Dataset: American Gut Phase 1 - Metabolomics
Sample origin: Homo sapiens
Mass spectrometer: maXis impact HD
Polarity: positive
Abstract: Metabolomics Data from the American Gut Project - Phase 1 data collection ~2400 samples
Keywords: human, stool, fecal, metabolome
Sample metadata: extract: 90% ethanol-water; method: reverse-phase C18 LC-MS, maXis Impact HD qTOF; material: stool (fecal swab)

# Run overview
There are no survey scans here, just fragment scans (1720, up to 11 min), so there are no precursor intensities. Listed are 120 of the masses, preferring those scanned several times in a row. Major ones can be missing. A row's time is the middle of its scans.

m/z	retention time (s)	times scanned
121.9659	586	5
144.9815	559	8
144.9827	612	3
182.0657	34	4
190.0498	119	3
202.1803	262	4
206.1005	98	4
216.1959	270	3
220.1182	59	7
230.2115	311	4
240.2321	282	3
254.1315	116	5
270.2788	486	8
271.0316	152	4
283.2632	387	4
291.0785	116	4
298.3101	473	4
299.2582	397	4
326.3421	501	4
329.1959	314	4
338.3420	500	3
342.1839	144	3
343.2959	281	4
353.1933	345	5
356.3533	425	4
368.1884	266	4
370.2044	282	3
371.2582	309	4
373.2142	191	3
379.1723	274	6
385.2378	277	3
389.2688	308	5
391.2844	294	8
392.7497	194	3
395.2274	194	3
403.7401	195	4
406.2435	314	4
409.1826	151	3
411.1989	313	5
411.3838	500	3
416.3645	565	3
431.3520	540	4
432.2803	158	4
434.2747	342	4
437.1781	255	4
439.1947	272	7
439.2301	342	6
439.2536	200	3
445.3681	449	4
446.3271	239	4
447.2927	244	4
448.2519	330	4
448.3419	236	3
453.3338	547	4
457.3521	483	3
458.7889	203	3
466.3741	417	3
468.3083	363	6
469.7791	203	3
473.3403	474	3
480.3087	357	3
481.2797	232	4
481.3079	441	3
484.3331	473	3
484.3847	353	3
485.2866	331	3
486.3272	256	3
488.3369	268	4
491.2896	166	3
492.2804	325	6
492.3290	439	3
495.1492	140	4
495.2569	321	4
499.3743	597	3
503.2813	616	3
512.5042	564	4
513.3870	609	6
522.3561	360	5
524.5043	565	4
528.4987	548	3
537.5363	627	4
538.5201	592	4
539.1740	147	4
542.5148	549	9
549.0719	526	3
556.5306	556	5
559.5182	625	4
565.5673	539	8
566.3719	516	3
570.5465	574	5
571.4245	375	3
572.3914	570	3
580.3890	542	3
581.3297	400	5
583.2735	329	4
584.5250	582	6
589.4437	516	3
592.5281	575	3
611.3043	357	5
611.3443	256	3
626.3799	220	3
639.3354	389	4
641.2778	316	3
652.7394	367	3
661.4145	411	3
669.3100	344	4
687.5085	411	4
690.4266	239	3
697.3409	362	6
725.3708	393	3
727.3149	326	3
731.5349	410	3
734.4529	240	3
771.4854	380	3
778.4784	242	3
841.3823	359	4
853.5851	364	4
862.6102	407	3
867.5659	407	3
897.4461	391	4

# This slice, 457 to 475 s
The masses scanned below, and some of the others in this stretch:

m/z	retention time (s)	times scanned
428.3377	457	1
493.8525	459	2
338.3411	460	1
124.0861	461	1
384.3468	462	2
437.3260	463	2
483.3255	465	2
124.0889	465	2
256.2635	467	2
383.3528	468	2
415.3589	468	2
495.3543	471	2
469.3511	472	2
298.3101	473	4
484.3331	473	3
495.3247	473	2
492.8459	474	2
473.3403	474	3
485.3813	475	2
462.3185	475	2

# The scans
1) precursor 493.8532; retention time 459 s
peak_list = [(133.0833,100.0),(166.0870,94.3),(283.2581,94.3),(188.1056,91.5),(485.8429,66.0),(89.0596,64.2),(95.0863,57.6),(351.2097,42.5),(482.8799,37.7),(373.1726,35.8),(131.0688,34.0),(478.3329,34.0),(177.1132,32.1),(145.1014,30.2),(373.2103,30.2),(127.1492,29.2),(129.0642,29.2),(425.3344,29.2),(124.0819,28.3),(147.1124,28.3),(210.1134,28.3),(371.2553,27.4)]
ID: By mass alone: 147.1124 C6H15N2O2+, 145.1014 C11H13+, 89.0596 C4H9O2+. Commonly read as 89.0596 (polyethylene glycol unit), though other structures fit.

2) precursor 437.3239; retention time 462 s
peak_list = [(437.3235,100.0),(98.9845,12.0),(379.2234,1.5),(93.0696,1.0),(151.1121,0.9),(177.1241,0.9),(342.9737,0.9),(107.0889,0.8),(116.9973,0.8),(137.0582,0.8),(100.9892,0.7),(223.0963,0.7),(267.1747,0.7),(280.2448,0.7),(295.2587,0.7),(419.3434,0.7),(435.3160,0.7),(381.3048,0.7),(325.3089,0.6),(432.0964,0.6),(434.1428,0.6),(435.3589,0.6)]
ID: Best ion formula, uncertain: C24H46NaO5+. This ion alone may not settle the call.
Peak assignments: 93.0696 C7H9+ | 151.1121 C10H15O+ | 177.1241 C10H18NaO+ | 325.3089 C21H41O2+ | 437.3235 precursor

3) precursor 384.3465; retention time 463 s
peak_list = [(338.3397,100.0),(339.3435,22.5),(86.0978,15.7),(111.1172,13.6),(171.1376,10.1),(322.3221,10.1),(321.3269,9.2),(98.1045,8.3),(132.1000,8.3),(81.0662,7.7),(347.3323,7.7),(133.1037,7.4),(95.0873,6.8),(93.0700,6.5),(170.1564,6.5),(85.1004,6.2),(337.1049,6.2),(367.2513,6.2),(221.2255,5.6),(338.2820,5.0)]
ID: Best ion formula, uncertain: C23H46NO3+.

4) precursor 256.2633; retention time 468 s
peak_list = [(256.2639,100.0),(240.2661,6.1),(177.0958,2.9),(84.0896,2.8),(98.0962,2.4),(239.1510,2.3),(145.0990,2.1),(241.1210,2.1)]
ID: The ion is C16H34NO+. This scan alone may not settle the call.

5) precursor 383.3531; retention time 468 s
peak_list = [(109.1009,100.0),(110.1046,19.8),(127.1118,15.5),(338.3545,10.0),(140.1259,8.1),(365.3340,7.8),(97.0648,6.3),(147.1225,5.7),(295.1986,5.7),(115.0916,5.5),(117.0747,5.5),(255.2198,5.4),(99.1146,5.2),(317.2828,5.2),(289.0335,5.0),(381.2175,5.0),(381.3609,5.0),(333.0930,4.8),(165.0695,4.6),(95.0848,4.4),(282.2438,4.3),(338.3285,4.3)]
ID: Ion C24H47O3+, likely [M+H]+ of C24H46O3; structure open. This scan alone may not settle the call.
Peak assignments: 95.0848 C7H11+ | 97.0648 C6H9O+ | 109.1009 C8H13+ | 127.1118 C8H15O+ | 317.2828 C22H37O+

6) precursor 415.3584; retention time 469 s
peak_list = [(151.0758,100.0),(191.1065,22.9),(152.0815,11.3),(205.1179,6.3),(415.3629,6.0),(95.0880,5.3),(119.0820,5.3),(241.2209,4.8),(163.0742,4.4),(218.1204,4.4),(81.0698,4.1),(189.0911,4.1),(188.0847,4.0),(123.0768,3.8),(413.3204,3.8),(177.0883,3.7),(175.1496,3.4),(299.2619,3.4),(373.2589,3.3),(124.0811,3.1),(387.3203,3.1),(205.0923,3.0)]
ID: The ion is C28H47O2+. This scan alone may not settle the call.
Ranked candidates for C28H46O2 [M+H]+: CC(=CCCC1(C)CCc2cc(O)c(C)c(C)c2O1)CCCC(C)CCCC(C)C, p=0.08 | dehydro-gamma-tocopherol, Cc1c(O)cc2c(c1C)OC(C)(CCCC(C)CCCC(C)CCCC(C)C)C=C2, p=0.07 | CC(=CCCC(C)CCCC1(C)CCc2cc(O)c(C)c(C)c2O1)CCCC(C)C, p=0.07 | CC(C)=CCCC(C)CCCC(C)CCCC1(C)CCc2cc(O)c(C)c(C)c2O1, p=0.07 | CC(=CCCC(C)CCCC1(C)CCc2c(C)c(O)cc(C)c2O1)CCCC(C)C, p=0.05 | none of these, p=0.66
Peak assignments: 81.0698 C6H9+ | 151.0758 C9H11O2+ | 189.0911 C12H13O2+ | 191.1065 C12H15O2+

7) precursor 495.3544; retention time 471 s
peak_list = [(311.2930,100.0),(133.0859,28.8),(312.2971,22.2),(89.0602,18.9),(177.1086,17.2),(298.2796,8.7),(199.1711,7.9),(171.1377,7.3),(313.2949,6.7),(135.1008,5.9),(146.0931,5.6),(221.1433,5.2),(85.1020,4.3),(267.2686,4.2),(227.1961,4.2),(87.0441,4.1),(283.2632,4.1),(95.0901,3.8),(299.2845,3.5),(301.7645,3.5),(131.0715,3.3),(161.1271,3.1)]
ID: Best ion formula, uncertain: C24H52N2O6P+. This scan alone may not settle the call.
Peak assignments: 85.1020 C6H13+ | 87.0441 C4H7O2+ | 135.1008 C6H15O3+ | 171.1377 C10H19O2+ | 267.2686 C18H35O+ | 283.2632 C18H35O2+ | 311.2930 C20H39O2+

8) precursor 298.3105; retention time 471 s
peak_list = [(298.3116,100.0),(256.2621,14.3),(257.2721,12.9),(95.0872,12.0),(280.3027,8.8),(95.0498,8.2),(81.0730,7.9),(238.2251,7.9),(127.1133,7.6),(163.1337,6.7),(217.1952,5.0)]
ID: Ion C19H40NO+, likely [M+H]+ of C19H39NO; structure open.

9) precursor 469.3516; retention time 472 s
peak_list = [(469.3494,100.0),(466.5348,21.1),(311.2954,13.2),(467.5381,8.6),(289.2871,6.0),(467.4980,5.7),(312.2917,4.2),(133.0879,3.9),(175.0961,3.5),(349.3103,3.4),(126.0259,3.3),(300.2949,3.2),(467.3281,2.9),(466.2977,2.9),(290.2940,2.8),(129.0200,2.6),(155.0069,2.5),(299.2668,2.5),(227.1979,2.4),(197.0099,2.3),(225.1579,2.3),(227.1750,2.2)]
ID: Best ion formula, uncertain: C27H49O6+. This scan alone may not settle the call.

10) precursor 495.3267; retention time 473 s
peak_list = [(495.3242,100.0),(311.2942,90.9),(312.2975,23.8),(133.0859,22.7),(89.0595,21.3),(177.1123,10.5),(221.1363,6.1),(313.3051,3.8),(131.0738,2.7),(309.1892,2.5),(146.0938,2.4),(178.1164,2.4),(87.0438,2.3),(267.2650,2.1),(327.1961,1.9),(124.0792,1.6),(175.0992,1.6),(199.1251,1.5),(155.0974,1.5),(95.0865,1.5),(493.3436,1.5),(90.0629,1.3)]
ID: By mass alone: 133.0859 C6H13O3+, 89.0595 C4H9O2+. Commonly read as 133.0859 (polyethylene glycol unit), 89.0595 (polyethylene glycol unit), though other structures fit.

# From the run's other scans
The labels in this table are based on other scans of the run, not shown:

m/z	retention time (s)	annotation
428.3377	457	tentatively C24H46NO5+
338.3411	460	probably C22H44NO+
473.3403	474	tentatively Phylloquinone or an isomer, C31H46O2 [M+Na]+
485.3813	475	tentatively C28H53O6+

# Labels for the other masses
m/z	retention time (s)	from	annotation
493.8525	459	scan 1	no label
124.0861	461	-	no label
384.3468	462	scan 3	tentatively C23H46NO3+
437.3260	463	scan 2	tentatively C24H46NaO5+
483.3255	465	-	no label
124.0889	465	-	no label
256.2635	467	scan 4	probably C16H34NO+
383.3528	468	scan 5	probably C24H46O3 [M+H]+
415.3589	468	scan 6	probably C28H47O2+
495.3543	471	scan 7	tentatively C24H52N2O6P+
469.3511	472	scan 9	tentatively C27H49O6+
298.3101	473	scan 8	probably C19H39NO [M+H]+
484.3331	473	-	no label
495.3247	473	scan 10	no label
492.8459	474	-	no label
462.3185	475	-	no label